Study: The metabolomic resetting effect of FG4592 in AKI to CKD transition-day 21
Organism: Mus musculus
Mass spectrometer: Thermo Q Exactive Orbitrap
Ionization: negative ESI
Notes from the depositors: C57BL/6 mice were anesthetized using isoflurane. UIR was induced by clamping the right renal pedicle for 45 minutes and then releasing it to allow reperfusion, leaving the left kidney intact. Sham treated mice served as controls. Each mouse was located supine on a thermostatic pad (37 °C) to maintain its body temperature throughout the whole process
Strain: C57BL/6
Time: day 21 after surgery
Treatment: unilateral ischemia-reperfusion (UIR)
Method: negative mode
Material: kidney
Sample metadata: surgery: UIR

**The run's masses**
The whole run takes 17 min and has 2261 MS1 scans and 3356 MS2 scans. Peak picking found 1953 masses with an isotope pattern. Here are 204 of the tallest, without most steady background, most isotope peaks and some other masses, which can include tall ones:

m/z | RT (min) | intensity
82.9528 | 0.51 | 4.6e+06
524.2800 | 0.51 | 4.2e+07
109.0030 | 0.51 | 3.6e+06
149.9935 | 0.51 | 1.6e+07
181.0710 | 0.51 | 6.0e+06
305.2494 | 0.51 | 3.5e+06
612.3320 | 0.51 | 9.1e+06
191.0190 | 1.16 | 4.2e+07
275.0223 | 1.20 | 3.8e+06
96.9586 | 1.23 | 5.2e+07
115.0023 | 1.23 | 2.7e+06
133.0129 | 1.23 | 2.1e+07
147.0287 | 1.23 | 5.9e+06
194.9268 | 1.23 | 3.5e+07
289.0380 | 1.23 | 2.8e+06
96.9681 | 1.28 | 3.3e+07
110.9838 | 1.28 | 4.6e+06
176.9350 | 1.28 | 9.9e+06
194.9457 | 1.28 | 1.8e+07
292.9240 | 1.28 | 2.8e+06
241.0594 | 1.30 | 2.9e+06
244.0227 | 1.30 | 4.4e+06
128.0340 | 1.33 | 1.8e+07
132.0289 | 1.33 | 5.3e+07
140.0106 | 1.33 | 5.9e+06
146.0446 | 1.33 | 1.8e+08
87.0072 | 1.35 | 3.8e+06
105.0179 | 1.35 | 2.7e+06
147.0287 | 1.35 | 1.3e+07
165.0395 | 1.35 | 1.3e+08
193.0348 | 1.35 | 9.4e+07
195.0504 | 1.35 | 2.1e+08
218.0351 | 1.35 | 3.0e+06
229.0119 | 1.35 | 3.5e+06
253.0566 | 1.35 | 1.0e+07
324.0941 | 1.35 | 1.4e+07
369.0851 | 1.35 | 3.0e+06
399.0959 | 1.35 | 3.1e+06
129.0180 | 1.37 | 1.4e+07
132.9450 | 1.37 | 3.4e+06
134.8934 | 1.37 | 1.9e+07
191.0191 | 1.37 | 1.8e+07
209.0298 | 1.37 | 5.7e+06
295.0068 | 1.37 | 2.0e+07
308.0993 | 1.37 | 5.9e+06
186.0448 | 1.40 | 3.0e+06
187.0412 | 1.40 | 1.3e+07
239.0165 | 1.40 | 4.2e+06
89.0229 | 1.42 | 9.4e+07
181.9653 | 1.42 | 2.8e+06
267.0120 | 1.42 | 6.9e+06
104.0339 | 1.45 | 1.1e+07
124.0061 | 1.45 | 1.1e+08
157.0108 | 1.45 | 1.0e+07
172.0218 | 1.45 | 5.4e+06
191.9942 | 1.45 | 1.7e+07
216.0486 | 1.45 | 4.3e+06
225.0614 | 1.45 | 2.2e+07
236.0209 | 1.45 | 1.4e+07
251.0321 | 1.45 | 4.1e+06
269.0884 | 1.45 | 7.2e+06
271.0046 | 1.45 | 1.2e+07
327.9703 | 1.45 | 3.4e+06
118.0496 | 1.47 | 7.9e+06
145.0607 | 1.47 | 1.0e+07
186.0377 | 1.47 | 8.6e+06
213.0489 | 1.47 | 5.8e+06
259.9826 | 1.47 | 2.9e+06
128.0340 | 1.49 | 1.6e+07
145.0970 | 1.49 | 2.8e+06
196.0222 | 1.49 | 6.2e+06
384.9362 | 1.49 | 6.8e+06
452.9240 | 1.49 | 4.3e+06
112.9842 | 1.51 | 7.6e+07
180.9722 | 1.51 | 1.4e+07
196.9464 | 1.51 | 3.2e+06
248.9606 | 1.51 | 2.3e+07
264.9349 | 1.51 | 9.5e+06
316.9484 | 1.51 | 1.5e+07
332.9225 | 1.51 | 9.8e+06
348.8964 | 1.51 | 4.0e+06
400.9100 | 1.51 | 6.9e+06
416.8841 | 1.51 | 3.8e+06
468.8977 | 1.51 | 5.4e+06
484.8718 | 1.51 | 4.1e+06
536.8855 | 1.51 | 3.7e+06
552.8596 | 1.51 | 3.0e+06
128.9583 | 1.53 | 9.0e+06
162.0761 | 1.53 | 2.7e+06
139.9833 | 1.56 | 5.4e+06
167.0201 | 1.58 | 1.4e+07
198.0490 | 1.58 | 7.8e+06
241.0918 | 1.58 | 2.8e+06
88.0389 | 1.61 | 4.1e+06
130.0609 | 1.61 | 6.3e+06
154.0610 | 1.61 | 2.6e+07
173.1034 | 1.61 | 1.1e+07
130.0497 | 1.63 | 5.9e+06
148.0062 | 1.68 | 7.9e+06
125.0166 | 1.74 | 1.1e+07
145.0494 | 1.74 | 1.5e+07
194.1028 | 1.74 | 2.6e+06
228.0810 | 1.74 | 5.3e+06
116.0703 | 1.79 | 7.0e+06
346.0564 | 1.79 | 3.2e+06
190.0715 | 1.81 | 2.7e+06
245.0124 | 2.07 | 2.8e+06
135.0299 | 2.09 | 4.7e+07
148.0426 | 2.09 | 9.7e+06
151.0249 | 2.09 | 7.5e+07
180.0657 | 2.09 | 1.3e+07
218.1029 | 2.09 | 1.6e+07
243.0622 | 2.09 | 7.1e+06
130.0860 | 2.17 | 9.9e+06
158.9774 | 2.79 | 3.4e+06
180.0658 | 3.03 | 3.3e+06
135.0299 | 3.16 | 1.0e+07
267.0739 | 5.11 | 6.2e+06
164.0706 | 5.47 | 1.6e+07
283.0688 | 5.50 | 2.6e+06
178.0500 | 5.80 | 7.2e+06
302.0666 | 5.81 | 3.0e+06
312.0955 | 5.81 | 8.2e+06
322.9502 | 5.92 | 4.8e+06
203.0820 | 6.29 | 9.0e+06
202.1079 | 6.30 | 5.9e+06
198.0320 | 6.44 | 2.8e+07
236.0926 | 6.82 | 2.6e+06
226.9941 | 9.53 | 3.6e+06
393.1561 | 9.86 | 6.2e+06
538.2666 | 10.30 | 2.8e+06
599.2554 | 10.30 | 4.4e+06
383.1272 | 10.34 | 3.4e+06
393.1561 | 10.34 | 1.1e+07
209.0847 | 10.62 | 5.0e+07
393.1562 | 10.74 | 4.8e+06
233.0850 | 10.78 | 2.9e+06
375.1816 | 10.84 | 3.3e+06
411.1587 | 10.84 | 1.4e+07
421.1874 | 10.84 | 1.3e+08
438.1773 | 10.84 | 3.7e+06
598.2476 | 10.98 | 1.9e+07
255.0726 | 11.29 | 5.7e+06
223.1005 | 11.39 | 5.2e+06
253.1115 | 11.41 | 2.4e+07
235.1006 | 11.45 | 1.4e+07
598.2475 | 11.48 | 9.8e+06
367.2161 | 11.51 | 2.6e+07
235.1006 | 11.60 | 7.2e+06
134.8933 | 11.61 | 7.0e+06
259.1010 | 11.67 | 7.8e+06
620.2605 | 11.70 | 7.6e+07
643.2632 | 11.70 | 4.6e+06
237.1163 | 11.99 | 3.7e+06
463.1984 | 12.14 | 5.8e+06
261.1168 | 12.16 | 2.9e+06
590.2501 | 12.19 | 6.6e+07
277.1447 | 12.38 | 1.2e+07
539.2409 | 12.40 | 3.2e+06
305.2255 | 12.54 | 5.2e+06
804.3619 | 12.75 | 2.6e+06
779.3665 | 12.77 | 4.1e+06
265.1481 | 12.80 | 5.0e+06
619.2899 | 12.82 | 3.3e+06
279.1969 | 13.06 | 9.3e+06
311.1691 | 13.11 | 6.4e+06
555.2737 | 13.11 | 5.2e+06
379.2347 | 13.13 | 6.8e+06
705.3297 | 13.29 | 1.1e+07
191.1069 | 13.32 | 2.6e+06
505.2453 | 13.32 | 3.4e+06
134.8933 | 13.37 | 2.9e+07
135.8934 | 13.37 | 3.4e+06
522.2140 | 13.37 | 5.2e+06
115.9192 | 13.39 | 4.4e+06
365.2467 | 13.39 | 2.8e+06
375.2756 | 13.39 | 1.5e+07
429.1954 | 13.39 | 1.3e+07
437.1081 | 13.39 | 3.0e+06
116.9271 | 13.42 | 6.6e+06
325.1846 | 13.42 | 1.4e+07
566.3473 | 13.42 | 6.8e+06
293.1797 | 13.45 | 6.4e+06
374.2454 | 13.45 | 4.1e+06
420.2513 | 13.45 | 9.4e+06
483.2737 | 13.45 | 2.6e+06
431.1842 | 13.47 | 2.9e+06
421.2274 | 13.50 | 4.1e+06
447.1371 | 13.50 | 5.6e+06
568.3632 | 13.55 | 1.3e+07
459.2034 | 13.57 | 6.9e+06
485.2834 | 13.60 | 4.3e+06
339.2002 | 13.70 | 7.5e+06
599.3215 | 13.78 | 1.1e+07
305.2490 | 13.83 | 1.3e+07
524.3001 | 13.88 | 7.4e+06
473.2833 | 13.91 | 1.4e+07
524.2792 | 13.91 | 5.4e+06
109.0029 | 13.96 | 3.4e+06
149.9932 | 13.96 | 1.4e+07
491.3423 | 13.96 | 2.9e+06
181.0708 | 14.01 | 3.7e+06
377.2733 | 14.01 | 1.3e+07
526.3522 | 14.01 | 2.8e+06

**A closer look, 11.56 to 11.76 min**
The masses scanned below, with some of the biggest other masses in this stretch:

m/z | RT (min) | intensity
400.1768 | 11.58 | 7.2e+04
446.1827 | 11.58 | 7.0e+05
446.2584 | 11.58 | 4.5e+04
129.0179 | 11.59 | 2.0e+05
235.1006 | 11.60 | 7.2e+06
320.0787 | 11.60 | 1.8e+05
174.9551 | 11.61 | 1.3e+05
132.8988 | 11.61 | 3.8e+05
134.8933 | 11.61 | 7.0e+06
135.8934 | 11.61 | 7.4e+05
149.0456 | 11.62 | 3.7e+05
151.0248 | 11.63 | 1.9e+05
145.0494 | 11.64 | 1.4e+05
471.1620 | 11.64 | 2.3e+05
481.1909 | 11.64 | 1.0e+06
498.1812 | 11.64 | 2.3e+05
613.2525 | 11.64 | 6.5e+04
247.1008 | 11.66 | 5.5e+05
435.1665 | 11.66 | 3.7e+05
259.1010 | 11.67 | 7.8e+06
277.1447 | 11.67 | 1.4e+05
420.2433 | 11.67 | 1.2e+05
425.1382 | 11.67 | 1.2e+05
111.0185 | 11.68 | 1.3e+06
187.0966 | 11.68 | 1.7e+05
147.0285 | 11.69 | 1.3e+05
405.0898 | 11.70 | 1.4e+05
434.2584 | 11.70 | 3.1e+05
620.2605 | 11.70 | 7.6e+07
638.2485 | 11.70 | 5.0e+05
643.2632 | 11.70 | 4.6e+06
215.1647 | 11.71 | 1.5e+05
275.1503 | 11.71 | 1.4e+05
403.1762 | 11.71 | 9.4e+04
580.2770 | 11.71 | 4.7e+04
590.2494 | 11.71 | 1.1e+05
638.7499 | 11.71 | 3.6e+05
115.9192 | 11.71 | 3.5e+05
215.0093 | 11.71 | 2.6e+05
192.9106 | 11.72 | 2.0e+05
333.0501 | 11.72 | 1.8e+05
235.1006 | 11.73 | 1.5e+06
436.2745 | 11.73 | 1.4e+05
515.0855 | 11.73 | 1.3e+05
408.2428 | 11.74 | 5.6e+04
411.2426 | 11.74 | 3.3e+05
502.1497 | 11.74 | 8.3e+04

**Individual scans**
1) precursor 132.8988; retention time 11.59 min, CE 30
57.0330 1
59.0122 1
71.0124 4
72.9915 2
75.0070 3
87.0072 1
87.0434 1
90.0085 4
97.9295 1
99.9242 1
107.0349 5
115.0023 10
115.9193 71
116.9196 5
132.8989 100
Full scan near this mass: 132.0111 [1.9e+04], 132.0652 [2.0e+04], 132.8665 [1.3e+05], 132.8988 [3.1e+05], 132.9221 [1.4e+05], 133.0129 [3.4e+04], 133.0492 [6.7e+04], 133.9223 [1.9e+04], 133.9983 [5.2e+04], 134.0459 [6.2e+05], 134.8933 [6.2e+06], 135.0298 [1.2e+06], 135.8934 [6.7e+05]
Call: Formula: undetermined. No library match. The spectrum may be mixed.

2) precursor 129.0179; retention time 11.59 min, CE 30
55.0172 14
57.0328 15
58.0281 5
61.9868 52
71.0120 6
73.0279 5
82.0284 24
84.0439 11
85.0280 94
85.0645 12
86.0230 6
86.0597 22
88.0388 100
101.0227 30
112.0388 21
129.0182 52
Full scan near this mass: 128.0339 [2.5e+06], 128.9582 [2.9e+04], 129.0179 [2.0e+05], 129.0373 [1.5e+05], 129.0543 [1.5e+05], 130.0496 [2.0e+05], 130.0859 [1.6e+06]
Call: Tentative composition C5H5O4-. Possibly formed in the source. The spectrum may be mixed.

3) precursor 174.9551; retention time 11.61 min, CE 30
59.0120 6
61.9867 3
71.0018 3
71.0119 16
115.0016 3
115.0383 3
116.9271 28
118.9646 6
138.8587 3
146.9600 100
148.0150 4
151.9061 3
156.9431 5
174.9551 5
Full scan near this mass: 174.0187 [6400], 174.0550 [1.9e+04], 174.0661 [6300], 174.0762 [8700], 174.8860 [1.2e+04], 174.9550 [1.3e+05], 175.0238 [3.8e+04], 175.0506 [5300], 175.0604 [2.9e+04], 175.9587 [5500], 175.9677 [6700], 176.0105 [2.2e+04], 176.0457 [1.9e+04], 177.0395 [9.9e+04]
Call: Reads as inorganic or metal-containing ion. Estimated probability 0.80.

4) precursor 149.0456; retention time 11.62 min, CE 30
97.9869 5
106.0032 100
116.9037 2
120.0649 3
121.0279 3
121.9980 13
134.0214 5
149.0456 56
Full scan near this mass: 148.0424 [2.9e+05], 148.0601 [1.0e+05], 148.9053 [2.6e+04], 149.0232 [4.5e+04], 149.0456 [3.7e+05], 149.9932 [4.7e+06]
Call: Composition C5H9O5-; not identified further. This ion alone may not settle the call. Some main peaks are unassigned, so the spectrum may be mixed.

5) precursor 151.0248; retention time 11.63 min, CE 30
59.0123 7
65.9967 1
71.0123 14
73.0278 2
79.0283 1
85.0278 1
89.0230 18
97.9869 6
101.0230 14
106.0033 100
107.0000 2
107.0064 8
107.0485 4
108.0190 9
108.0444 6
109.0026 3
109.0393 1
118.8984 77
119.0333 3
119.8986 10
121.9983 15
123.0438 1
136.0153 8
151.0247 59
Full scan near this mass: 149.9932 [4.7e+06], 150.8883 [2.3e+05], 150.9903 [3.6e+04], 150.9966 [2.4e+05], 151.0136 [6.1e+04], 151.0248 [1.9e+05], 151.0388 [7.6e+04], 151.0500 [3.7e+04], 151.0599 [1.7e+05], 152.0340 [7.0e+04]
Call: Mass differences fit CH3NO to 106.0033. Small ions: 89.0230 C3H5O3-, 71.0123 C3H3O2-, 59.0123 C2H3O2-. Formula: undetermined. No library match. The spectrum may be mixed.

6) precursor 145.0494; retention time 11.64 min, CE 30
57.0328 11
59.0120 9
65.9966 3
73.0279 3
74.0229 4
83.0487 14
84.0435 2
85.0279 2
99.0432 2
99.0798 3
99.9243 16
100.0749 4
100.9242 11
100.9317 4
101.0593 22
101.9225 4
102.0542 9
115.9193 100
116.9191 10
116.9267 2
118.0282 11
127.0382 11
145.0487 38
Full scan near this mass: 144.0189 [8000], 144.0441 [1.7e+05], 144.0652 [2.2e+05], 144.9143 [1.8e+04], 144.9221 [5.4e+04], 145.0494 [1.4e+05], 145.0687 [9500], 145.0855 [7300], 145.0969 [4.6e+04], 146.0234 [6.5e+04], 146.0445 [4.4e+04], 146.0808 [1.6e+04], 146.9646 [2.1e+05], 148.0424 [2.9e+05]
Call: Tentative composition C6H9O4-.

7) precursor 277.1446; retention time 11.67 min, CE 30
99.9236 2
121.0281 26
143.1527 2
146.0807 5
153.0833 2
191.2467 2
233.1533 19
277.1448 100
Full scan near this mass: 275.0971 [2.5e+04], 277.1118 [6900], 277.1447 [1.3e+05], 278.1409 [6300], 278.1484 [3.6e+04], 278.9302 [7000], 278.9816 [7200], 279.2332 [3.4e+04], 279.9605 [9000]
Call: Likely formula C16H22O4 ([M-H]-, ion C16H21O4-). This scan alone may not settle the call. Estimated probability 0.93.
Candidates for C16H22O4 [M-H]-, with the chance of each: 6% Mono(2-ethylhexyl) terephthalate, CCCCC(CC)COC(=O)c1ccc(C(=O)O)cc1; 4% 3-(2-ethylhexoxycarbonyl)benzoic acid, CCCCC(CC)COC(=O)c1cccc(C(=O)O)c1; 90% not listed
Assigned peaks: m/z 121.0281 C7H5O2-; m/z 233.1533 C15H21O2- loss of CO2; m/z 277.1448 C16H21O4- precursor

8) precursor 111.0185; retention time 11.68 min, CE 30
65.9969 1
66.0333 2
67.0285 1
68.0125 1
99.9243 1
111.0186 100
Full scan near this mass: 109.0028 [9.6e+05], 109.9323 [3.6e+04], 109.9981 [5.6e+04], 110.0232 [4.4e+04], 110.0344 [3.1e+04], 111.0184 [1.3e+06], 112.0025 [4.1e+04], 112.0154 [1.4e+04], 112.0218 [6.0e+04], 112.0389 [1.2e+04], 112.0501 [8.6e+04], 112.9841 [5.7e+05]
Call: Likely formula C4H4N2O2 ([M-H]-, ion C4H3N2O2-).

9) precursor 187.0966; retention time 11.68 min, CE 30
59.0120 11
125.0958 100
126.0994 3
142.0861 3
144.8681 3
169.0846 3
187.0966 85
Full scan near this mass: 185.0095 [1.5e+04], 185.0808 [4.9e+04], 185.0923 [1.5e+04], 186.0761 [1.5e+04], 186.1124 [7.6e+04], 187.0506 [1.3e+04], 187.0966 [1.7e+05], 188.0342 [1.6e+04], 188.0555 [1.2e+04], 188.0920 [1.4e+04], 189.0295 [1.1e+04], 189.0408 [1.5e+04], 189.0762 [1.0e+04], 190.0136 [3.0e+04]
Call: Likely formula C9H16O4 ([M-H]-, ion C9H15O4-). This scan alone may not settle the call. Estimated probability 0.78.
Candidates for C9H16O4 [M-H]-, with the chance of each: 14% Azelaic acid, O=C(O)CCCCCCCC(=O)O; 86% not listed
Assigned peaks: m/z 59.0120 C2H3O2-; m/z 125.0958 C8H13O- loss of CH2O3; m/z 187.0966 C9H15O4- precursor

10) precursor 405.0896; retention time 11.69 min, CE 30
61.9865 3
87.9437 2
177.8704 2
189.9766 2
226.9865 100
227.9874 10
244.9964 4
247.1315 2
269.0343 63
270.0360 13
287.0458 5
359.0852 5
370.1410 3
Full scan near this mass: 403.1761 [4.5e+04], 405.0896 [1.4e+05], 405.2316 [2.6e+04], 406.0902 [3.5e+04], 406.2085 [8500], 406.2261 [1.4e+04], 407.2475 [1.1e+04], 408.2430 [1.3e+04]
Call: Candidate ion formulas, none certain: C19H15F2N2O6- 0.29. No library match.

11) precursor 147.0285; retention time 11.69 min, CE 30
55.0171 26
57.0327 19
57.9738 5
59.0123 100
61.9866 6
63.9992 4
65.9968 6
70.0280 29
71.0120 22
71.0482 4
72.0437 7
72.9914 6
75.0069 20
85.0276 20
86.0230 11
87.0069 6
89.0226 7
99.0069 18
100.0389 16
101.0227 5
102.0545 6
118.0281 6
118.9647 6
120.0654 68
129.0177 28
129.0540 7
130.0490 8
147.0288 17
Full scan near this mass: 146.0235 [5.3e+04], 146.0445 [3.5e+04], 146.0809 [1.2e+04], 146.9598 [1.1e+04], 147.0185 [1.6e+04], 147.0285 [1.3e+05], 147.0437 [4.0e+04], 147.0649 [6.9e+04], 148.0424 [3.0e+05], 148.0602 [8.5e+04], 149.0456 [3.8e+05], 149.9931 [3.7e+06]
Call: Tentative composition C5H7O5-. Estimated probability 0.71. The spectrum may be mixed.
Assigned peaks: m/z 55.0171 C3H3O- loss of C2H4O4; m/z 57.0327 C3H5O- loss of C2H2O4; m/z 59.0123 C2H3O2- loss of C3H4O3; m/z 71.0120 C3H3O2- loss of C2H4O3; m/z 72.9914 C2HO3- loss of C3H6O2; m/z 75.0069 C2H3O3- loss of C3H4O2; m/z 85.0276 C4H5O2- loss of CH2O3; m/z 87.0069 C3H3O3- loss of C2H4O2; m/z 89.0226 C3H5O3- loss of C2H2O2; m/z 99.0069 C4H3O3- loss of CH4O2; m/z 101.0227 C4H5O3- loss of CH2O2; m/z 129.0177 C5H5O4- loss of H2O; m/z 147.0288 C5H7O5- precursor

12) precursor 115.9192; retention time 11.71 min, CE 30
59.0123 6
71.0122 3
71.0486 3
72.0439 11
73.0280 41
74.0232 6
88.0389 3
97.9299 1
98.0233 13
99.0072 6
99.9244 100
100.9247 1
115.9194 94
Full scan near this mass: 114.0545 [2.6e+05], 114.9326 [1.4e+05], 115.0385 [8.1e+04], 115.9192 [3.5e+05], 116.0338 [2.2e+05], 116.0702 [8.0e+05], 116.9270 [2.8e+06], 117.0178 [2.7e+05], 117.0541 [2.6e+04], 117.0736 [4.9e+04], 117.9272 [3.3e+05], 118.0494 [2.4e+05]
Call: Formula: undetermined. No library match. The spectrum may be mixed.

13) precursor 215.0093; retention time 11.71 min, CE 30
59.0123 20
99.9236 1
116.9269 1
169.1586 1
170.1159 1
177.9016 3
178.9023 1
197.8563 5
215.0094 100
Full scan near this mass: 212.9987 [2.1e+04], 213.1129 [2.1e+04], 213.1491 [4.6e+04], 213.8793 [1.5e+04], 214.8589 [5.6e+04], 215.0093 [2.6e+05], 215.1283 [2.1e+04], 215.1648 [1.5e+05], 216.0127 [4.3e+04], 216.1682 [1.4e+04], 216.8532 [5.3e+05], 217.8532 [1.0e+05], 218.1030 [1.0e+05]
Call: Reads as inorganic or metal-containing ion. This scan alone may not settle the call. Estimated probability 0.78.

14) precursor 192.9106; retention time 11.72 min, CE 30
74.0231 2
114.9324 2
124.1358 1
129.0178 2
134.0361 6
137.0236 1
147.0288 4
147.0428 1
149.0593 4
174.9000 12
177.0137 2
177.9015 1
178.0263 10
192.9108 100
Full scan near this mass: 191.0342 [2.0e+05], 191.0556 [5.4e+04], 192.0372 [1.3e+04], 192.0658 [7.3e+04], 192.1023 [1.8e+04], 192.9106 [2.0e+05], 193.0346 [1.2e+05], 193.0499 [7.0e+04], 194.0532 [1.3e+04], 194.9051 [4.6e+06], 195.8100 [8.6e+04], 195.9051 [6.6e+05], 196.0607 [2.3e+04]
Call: Mass differences fit H2O to 174.9000. Formula: undetermined. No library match.

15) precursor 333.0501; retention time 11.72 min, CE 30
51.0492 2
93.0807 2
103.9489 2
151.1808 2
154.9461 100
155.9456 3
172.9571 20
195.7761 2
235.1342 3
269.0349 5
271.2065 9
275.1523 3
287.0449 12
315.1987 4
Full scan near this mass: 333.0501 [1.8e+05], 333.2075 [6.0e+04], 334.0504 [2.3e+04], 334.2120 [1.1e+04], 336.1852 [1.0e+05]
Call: Reads as inorganic or metal-containing ion. Estimated probability 0.80.

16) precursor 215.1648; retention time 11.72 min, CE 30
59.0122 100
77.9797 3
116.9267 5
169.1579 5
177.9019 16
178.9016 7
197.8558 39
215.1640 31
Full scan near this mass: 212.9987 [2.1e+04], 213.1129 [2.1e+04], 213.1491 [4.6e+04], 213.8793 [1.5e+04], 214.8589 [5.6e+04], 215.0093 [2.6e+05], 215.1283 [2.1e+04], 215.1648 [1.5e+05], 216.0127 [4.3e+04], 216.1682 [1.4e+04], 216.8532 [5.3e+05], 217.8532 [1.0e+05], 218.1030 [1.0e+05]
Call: [M-H]- of C12H24O3; a weak lead is 3-hydroxylauric acid, CCCCCCCCCC(O)CC(=O)O or something close to it. This scan alone may not settle the call. Estimated probability 0.63. The spectrum may be mixed.
Assigned peaks: m/z 59.0122 C2H3O2-; m/z 169.1579 C11H21O- loss of CH2O2; m/z 215.1640 C12H23O3- precursor

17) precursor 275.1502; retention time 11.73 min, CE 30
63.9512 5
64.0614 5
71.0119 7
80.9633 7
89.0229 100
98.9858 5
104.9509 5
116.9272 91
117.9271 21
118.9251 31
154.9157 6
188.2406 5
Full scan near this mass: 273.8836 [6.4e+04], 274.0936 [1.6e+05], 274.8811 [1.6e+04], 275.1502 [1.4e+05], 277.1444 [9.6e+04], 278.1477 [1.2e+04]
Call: Small ions: 89.0229 C3H5O3-, 71.0119 C3H3O2-. Formula: undetermined. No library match.

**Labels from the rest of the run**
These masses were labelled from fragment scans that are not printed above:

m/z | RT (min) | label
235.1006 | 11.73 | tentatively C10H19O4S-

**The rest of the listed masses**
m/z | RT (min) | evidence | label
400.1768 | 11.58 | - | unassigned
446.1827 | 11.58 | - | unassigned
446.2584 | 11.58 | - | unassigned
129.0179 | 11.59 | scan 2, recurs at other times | tentatively C5H5O4- (the spectrum may be mixed) (perhaps background, or a peak's tail)
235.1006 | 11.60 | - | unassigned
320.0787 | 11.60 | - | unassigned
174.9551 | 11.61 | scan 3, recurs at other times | probably an inorganic or metal-containing ion (perhaps background, or a peak's tail)
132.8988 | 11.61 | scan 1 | unassigned
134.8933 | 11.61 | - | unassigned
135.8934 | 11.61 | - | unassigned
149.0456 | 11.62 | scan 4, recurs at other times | probably C5H9O5- (the spectrum may be mixed) (perhaps background, or a peak's tail)
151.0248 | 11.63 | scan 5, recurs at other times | unassigned (perhaps background, or a peak's tail)
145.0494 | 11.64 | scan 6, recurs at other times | tentatively C6H9O4- (perhaps background, or a peak's tail)
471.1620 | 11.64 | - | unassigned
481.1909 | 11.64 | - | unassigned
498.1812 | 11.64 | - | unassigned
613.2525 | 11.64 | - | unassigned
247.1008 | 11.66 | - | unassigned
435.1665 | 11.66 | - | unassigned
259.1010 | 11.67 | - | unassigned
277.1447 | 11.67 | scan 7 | probably C16H22O4 [M-H]-
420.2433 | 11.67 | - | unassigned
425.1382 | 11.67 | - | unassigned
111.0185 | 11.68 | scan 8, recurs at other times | probably C4H4N2O2 [M-H]- (perhaps background, or a peak's tail)
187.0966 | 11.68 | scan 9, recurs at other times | probably C9H16O4 [M-H]- (perhaps background, or a peak's tail)
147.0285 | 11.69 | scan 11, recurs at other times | tentatively C5H7O5- (the spectrum may be mixed) (perhaps background, or a peak's tail)
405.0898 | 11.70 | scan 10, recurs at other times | unassigned (perhaps background, or a peak's tail)
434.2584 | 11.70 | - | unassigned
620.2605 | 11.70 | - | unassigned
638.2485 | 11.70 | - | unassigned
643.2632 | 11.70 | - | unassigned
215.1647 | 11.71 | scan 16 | tentatively 3-hydroxylauric acid or an isomer, C12H24O3 [M-H]- (the spectrum may be mixed)
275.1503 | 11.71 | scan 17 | unassigned
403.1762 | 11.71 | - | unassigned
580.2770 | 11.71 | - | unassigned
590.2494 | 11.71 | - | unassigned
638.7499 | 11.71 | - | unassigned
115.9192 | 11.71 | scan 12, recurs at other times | unassigned (perhaps background, or a peak's tail)
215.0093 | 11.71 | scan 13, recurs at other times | probably an inorganic or metal-containing ion (perhaps background, or a peak's tail)
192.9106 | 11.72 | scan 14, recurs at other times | unassigned (perhaps background, or a peak's tail)
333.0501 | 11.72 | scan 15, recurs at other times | probably an inorganic or metal-containing ion (perhaps background, or a peak's tail)
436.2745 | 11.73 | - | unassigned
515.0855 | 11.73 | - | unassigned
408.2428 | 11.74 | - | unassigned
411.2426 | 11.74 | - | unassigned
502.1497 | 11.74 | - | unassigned